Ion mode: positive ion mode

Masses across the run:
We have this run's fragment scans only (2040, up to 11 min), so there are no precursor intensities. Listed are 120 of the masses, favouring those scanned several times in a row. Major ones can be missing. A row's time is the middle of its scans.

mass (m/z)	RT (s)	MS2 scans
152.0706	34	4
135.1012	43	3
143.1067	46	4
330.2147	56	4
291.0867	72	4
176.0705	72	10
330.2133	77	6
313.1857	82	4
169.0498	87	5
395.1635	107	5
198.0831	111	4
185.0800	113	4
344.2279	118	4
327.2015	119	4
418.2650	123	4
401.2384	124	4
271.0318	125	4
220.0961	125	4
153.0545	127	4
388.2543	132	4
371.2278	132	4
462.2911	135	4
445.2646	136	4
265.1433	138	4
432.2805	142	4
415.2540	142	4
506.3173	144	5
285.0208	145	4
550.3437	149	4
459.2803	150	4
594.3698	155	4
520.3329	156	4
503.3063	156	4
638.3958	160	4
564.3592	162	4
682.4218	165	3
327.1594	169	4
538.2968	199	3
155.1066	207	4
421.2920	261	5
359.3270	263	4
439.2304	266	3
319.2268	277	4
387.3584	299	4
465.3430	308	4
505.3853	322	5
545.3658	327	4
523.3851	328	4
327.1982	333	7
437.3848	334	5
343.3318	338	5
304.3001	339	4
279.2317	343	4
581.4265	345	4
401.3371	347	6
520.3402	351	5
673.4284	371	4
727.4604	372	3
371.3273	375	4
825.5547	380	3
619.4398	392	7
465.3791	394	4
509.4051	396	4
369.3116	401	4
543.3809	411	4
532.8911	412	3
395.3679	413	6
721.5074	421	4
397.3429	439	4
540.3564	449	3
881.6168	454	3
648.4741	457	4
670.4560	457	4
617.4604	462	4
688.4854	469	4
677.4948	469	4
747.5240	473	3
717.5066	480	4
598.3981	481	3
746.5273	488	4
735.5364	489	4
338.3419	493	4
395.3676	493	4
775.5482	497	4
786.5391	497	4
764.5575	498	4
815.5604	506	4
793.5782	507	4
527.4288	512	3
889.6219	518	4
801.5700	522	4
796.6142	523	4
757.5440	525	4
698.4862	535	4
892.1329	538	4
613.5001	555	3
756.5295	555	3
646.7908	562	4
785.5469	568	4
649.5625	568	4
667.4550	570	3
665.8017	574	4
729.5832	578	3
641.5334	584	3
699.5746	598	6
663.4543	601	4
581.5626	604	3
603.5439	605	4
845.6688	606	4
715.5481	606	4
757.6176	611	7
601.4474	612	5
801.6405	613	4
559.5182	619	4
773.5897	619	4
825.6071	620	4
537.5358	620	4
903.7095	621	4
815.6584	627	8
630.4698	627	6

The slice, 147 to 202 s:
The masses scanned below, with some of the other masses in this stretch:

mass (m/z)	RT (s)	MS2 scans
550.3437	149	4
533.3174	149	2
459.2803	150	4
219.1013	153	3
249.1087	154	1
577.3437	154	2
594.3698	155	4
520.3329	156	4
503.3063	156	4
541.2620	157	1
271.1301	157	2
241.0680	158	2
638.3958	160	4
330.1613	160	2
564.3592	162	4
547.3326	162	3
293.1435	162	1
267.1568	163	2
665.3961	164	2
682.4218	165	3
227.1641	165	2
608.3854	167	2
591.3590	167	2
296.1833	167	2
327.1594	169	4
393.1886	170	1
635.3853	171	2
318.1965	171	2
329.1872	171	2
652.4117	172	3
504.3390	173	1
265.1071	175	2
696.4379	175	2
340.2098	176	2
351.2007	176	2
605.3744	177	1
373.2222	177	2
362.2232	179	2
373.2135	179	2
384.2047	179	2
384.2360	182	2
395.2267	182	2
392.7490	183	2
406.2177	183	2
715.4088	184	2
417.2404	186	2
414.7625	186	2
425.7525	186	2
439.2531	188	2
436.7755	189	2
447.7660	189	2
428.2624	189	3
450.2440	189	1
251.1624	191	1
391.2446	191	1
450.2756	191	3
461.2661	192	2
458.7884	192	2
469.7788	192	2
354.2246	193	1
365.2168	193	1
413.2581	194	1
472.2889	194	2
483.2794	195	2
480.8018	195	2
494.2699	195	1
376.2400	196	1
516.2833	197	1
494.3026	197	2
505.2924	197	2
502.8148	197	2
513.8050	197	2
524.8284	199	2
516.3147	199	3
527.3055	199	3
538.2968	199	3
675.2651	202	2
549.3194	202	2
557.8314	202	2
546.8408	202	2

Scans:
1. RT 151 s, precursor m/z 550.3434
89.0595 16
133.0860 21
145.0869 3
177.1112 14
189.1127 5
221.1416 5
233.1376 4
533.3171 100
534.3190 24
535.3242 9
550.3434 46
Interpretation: Likely formula C23H48O13 ([M+NH4]+, ion C23H52NO13+). Class: Glycerolipids.
Annotated peaks:
- 89.0595 C4H9O2+
- 189.1127 C9H17O4+
- 233.1376 C11H21O5+
- 533.3171 C23H49O13+ (NH3 lost)
- 550.3434 precursor
Ranked candidates for C23H48O13 [M+NH4]+:
- OCCOCCOCCOCCOCCOCC(O)COCCOCCOCCOCCOCCO (in silico) (0.09)
- OCCOCCOCCOCCOCCOCCOCC(O)COCCOCCOCCOCCO (in silico) (0.04)
- not listed (0.87)

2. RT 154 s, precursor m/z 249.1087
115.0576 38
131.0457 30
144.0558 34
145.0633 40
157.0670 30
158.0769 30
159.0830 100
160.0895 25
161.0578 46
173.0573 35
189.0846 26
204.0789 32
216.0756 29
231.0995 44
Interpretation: Not annotated.

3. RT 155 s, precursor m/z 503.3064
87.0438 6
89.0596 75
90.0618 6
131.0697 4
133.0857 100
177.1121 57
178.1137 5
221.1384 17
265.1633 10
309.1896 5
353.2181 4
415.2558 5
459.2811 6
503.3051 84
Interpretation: C22H46O12, seen as [M+H]+. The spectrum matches undecaethylene glycol, OCCOCCOCCOCCOCCOCCOCCOCCOCCOCCOCCO (MSI level 2).
Annotated peaks:
- 87.0438 C4H7O2+
- 89.0596 C4H9O2+ from *CCOCCO
- 131.0697 C6H11O3+
- 221.1384 C10H21O5+ from *CCOCCOCCOCCOCCO
- 265.1633 C12H25O6+ from *CCOCCOCCOCCOCCOCCO
- 459.2811 C20H43O11+ (C2H4O lost)
- 503.3051 precursor

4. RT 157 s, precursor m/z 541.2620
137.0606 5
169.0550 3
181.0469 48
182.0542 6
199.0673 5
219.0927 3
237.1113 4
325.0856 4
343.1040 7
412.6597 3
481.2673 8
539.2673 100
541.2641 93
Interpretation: Comes out with scan 3, and the two masses fit one molecule, C22H46O12, as [M+H]+ there and [M+K]+ here. That would make the ion C22H46KO12+.

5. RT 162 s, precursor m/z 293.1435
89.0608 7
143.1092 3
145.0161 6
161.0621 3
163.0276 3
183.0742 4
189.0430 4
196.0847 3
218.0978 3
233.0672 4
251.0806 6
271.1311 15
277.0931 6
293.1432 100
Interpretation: Reads as calcium adduct ion (CaC15H25O3+).

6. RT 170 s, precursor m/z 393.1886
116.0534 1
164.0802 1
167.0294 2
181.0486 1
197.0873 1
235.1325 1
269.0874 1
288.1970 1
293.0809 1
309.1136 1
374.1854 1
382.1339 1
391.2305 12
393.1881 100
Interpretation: No confident match or formula.

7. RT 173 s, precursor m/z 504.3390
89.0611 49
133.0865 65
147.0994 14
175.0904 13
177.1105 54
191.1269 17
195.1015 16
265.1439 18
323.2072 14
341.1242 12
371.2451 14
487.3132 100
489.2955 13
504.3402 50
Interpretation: Tentative composition C22H50NO11+. Another ion of the same compound would help confirm this.

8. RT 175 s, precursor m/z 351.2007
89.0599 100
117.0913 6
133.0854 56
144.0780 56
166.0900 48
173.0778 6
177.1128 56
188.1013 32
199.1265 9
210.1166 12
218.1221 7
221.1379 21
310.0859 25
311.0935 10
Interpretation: Low-mass fragments fit 117.0913 C6H13O2+, 89.0599 C4H9O2+. Often a marker: 89.0599 (polyethylene glycol unit); isomers are possible.

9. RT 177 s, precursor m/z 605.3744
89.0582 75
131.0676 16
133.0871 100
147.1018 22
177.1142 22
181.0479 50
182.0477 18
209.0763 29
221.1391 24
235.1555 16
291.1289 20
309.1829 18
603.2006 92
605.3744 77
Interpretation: Tentative composition C27H57O14+. This scan alone may not settle the call.

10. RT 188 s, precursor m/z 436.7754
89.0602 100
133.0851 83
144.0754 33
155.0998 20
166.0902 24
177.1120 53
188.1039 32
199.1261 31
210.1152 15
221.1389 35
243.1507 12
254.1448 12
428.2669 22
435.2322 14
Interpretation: Low-mass fragments fit 89.0602 C4H9O2+. Often a marker: 89.0602 (polyethylene glycol unit); isomers are possible.

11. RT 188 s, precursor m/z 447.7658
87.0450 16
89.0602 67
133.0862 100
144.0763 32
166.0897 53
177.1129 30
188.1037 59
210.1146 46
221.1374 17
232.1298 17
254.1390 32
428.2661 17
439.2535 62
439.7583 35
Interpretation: Low-mass fragments fit 144.0763 C5H10N3O2+, 89.0602 C4H9O2+, 87.0450 C4H7O2+. Often a marker: 89.0602 (polyethylene glycol unit); isomers are possible.

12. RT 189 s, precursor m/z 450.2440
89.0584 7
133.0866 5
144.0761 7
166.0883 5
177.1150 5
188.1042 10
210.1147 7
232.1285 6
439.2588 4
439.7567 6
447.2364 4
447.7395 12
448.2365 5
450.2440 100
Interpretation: Tentative composition C22H37NNaO7+. Another ion of the same compound would help confirm this.

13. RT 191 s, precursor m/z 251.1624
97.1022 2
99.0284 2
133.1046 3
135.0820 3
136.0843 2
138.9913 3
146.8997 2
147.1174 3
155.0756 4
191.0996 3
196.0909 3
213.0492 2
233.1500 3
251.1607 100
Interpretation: Tentative composition C13H24NaO3+. This scan alone may not settle the call.

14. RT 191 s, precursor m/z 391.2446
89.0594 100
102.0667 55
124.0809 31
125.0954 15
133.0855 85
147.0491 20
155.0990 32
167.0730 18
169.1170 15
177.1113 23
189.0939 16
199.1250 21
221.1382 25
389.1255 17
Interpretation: Low-mass fragments fit 89.0594 C4H9O2+. Often a marker: 89.0594 (polyethylene glycol unit); isomers are possible.

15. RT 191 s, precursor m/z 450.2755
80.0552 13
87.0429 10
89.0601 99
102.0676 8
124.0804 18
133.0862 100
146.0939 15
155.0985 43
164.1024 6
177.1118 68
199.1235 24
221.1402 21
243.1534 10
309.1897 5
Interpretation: Low-mass fragments fit 89.0601 C4H9O2+. Often a marker: 89.0601 (polyethylene glycol unit); isomers are possible.

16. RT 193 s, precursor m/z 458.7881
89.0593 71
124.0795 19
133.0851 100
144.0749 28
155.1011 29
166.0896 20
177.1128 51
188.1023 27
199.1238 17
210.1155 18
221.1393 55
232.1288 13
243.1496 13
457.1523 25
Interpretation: Low-mass fragments fit 89.0593 C4H9O2+. Often a marker: 89.0593 (polyethylene glycol unit); isomers are possible.

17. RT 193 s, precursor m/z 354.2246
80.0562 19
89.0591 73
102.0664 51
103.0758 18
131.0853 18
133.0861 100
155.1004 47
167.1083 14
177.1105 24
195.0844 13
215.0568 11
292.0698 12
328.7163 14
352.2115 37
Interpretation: Low-mass fragments fit 131.0853 C10H11+, 103.0758 C5H11O2+, 89.0591 C4H9O2+. Often a marker: 89.0591 (polyethylene glycol unit); isomers are possible.

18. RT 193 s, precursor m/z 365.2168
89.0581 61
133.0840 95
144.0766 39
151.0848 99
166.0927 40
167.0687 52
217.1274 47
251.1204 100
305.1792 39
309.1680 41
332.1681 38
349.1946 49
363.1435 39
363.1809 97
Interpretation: Tentative composition C17H33O8+. This scan alone may not settle the call. Much of the strong signal is not assigned to this ion.

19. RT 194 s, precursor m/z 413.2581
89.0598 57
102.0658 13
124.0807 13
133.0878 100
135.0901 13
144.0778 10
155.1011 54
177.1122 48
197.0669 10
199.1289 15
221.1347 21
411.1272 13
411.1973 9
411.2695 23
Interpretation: Low-mass fragments fit 102.0658 C3H8N3O+, 89.0598 C4H9O2+. Often a marker: 89.0598 (polyethylene glycol unit); isomers are possible.

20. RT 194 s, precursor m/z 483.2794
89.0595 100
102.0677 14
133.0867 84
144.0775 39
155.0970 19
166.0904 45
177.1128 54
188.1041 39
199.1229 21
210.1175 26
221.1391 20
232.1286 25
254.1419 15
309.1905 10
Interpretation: Low-mass fragments fit 89.0595 C4H9O2+. Often a marker: 89.0595 (polyethylene glycol unit); isomers are possible.

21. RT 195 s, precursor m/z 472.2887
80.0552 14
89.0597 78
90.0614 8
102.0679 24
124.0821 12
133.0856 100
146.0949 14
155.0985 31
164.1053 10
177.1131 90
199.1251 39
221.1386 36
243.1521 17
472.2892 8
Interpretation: Tentative composition C24H42NO8+. This scan alone may not settle the call.
Annotated peaks:
- 89.0597 C4H9O2+
- 221.1386 C10H21O5+
- 472.2892 precursor

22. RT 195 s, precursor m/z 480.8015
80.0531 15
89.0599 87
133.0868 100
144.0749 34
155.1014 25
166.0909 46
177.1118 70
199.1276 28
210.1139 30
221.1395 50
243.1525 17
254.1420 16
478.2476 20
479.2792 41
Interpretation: Low-mass fragments fit 89.0599 C4H9O2+. Often a marker: 89.0599 (polyethylene glycol unit); isomers are possible.

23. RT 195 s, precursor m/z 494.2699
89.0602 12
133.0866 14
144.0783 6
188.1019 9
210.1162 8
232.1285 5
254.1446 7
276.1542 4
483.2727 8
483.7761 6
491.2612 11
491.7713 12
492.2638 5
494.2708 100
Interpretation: Low-mass fragments fit 89.0602 C4H9O2+. Often a marker: 89.0602 (polyethylene glycol unit); isomers are possible.

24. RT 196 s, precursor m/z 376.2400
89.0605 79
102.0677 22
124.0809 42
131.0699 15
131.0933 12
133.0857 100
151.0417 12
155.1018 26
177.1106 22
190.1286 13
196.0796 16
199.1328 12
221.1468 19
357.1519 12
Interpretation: Low-mass fragments fit 89.0605 C4H9O2+. Often a marker: 89.0605 (polyethylene glycol unit); isomers are possible.

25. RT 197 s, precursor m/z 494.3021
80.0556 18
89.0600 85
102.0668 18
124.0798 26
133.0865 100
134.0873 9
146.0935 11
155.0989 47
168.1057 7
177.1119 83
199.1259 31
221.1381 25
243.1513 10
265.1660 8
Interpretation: Low-mass fragments fit 89.0600 C4H9O2+. Often a marker: 89.0600 (polyethylene glycol unit); isomers are possible.

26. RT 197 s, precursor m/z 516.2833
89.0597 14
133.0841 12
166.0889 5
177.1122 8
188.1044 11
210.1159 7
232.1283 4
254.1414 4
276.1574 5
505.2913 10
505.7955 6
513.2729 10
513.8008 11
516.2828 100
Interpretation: Tentative composition C22H46NO10S+. This scan alone may not settle the call.
Annotated peaks:
- 89.0597 C4H9O2+
- 166.0889 C6H16NO2S+
- 210.1159 C8H20NO3S+
- 232.1283 C15H20S+•
- 254.1414 C10H24NO4S+

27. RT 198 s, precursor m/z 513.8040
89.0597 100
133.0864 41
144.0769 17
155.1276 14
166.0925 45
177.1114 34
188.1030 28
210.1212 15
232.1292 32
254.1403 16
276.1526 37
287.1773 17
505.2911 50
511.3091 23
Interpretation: Low-mass fragments fit 89.0597 C4H9O2+. Often a marker: 89.0597 (polyethylene glycol unit); isomers are possible.

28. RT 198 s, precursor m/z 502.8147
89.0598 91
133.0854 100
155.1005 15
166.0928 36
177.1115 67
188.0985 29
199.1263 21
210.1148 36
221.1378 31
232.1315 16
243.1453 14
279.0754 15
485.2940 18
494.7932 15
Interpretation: Low-mass fragments fit 89.0598 C4H9O2+. Often a marker: 89.0598 (polyethylene glycol unit); isomers are possible.

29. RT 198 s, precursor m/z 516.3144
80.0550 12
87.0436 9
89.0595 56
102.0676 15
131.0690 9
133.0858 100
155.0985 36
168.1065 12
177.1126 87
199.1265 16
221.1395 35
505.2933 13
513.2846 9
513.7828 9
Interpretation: Tentative composition C26H46NO9+. This scan alone may not settle the call.
Annotated peaks:
- 87.0436 C4H7O2+
- 89.0595 C4H9O2+
- 221.1395 C10H21O5+

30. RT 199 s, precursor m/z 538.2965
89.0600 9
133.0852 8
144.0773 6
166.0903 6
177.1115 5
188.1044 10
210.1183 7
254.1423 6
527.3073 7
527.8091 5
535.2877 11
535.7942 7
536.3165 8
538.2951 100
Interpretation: Tentative composition C26H45NNaO9+. Another ion of the same compound would help confirm this.

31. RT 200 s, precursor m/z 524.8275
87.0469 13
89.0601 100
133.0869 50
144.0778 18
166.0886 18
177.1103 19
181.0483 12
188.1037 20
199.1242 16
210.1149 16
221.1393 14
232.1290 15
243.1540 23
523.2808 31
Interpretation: Low-mass fragments fit 89.0601 C4H9O2+. Often a marker: 89.0601 (polyethylene glycol unit); isomers are possible.

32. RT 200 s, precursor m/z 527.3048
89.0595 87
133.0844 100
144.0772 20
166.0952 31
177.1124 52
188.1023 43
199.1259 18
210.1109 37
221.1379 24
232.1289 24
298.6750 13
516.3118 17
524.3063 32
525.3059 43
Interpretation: Tentative composition C24H47O12+. This scan alone may not settle the call. Much of the strong signal is not assigned to this ion.

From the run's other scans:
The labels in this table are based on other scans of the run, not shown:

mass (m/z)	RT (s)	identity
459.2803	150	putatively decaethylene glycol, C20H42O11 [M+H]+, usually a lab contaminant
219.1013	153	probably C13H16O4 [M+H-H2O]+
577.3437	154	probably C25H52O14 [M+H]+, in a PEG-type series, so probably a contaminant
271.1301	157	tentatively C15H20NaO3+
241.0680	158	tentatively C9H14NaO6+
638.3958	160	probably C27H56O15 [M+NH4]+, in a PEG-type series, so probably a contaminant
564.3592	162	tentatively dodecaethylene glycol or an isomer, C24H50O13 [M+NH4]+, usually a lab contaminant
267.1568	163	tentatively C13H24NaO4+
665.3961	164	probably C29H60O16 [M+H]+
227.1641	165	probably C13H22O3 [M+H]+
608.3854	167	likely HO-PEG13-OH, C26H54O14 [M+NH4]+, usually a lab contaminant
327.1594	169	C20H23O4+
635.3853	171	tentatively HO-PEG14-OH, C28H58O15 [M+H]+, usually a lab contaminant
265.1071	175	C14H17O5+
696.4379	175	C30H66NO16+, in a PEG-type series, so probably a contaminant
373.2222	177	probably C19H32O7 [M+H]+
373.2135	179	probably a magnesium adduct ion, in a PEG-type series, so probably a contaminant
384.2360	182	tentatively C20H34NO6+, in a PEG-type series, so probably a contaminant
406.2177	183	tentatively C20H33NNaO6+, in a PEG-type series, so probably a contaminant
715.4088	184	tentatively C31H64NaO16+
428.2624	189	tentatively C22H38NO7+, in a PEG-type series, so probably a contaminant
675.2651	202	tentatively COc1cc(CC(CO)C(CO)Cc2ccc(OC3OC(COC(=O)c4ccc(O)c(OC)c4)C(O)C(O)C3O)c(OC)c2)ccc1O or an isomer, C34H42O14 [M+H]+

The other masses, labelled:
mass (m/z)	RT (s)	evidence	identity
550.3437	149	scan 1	probably C23H48O13 [M+NH4]+, in a PEG-type series, so probably a contaminant
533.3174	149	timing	probably [M+H]+ of the molecule that gives 550.3437 (C23H48O13), in a PEG-type series, so probably a contaminant
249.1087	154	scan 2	unknown
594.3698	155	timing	probably [M+NH4]+ of the molecule that gives 577.3437 (C25H52O14), in a PEG-type series, so probably a contaminant
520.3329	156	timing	probably [M+NH4]+ of the molecule that gives 503.3063 (putatively undecaethylene glycol), usually a lab contaminant
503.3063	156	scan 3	putatively undecaethylene glycol, C22H46O12 [M+H]+, usually a lab contaminant
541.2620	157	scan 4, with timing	probably [M+K]+ of the molecule that gives 503.3063 (putatively undecaethylene glycol), usually a lab contaminant
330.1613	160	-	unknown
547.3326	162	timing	probably [M+H]+ of the molecule that gives 564.3592 (tentatively dodecaethylene glycol or an isomer), usually a lab contaminant
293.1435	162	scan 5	probably a calcium adduct ion
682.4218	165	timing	probably [M+NH4]+ of the molecule that gives 665.3961 (C29H60O16)
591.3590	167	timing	probably [M+H]+ of the molecule that gives 608.3854 (likely HO-PEG13-OH), usually a lab contaminant
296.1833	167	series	likely a PEG-type polymer or detergent, one of a series with steps of C2H4O
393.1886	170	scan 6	unknown
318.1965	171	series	likely a PEG-type polymer or detergent, one of a series with steps of C2H4O
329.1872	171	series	likely a PEG-type polymer or detergent, one of a series with steps of C2H4O
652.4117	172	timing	probably [M+NH4]+ of the molecule that gives 635.3853 (tentatively HO-PEG14-OH), usually a lab contaminant
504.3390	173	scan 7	tentatively C22H50NO11+, in a PEG-type series, so probably a contaminant
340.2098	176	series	likely a PEG-type polymer or detergent, one of a series with steps of C2H4O
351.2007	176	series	likely a PEG-type polymer or detergent, one of a series with steps of C2H4O
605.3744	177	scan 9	tentatively C27H57O14+
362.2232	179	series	likely a PEG-type polymer or detergent, one of a series with steps of C2H4O
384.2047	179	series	likely a PEG-type polymer or detergent, one of a series with steps of C2H4O
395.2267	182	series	likely a PEG-type polymer or detergent, one of a series with steps of C2H4O
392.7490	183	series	likely a PEG-type polymer or detergent, one of a series with steps of C2H4O
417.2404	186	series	likely a PEG-type polymer or detergent, one of a series with steps of C2H4O
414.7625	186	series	likely a PEG-type polymer or detergent, one of a series with steps of C2H4O
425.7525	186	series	likely a PEG-type polymer or detergent, one of a series with steps of C2H4O
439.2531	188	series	likely a PEG-type polymer or detergent, one of a series with steps of C2H4O
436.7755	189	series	likely a PEG-type polymer or detergent, one of a series with steps of C2H4O
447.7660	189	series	likely a PEG-type polymer or detergent, one of a series with steps of C2H4O
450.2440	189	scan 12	tentatively C22H37NNaO7+, in a PEG-type series, so probably a contaminant
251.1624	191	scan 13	tentatively C13H24NaO3+
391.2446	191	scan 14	unknown
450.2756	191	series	likely a PEG-type polymer or detergent, one of a series with steps of C2H4O
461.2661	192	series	likely a PEG-type polymer or detergent, one of a series with steps of C2H4O
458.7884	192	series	likely a PEG-type polymer or detergent, one of a series with steps of C2H4O
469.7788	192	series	likely a PEG-type polymer or detergent, one of a series with steps of C2H4O
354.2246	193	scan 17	unknown
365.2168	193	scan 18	tentatively C17H33O8+ (the spectrum may be mixed)
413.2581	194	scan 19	unknown
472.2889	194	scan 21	tentatively C24H42NO8+, in a PEG-type series, so probably a contaminant
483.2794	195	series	likely a PEG-type polymer or detergent, one of a series with steps of C2H4O
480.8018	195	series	likely a PEG-type polymer or detergent, one of a series with steps of C2H4O
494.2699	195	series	likely a PEG-type polymer or detergent, one of a series with steps of C2H4O
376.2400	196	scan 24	unknown
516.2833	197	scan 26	tentatively C22H46NO10S+, in a PEG-type series, so probably a contaminant
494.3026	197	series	likely a PEG-type polymer or detergent, one of a series with steps of C2H4O
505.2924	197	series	likely a PEG-type polymer or detergent, one of a series with steps of C2H4O
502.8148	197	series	likely a PEG-type polymer or detergent, one of a series with steps of C2H4O
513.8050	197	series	likely a PEG-type polymer or detergent, one of a series with steps of C2H4O
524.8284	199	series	likely a PEG-type polymer or detergent, one of a series with steps of C2H4O
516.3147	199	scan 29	tentatively C26H46NO9+, in a PEG-type series, so probably a contaminant
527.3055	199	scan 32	tentatively C24H47O12+ (the spectrum may be mixed), in a PEG-type series, so probably a contaminant
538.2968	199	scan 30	tentatively C26H45NNaO9+, in a PEG-type series, so probably a contaminant
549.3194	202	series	likely a PEG-type polymer or detergent, one of a series with steps of C2H4O
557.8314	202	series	likely a PEG-type polymer or detergent, one of a series with steps of C2H4O
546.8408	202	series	likely a PEG-type polymer or detergent, one of a series with steps of C2H4O

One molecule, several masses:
- At 149 s, 2 masses probably come from one molecule, C23H48O13, in a PEG-type series, so probably a contaminant: 550.3437 [M+NH4]+ and 533.3174 [M+H]+.
- At 154 s, 2 masses probably come from one molecule, C25H52O14, in a PEG-type series, so probably a contaminant: 577.3437 [M+H]+ and 594.3698 [M+NH4]+.
- At 156 s, 3 masses probably come from one molecule, putatively undecaethylene glycol (C22H46O12), usually a lab contaminant: 503.3063 [M+H]+, 520.3329 [M+NH4]+ and 541.2620 [M+K]+.
- At 162 s, 2 masses probably come from one molecule, tentatively dodecaethylene glycol or an isomer (C24H50O13), usually a lab contaminant: 564.3592 [M+NH4]+ and 547.3326 [M+H]+.
- At 164 s, 2 masses probably come from one molecule, C29H60O16: 665.3961 [M+H]+ and 682.4218 [M+NH4]+.
- At 167 s, 2 masses probably come from one molecule, likely HO-PEG13-OH (C26H54O14), usually a lab contaminant: 608.3854 [M+NH4]+ and 591.3590 [M+H]+.
- At 171 s, 2 masses probably come from one molecule, tentatively HO-PEG14-OH (C28H58O15), usually a lab contaminant: 635.3853 [M+H]+ and 652.4117 [M+NH4]+.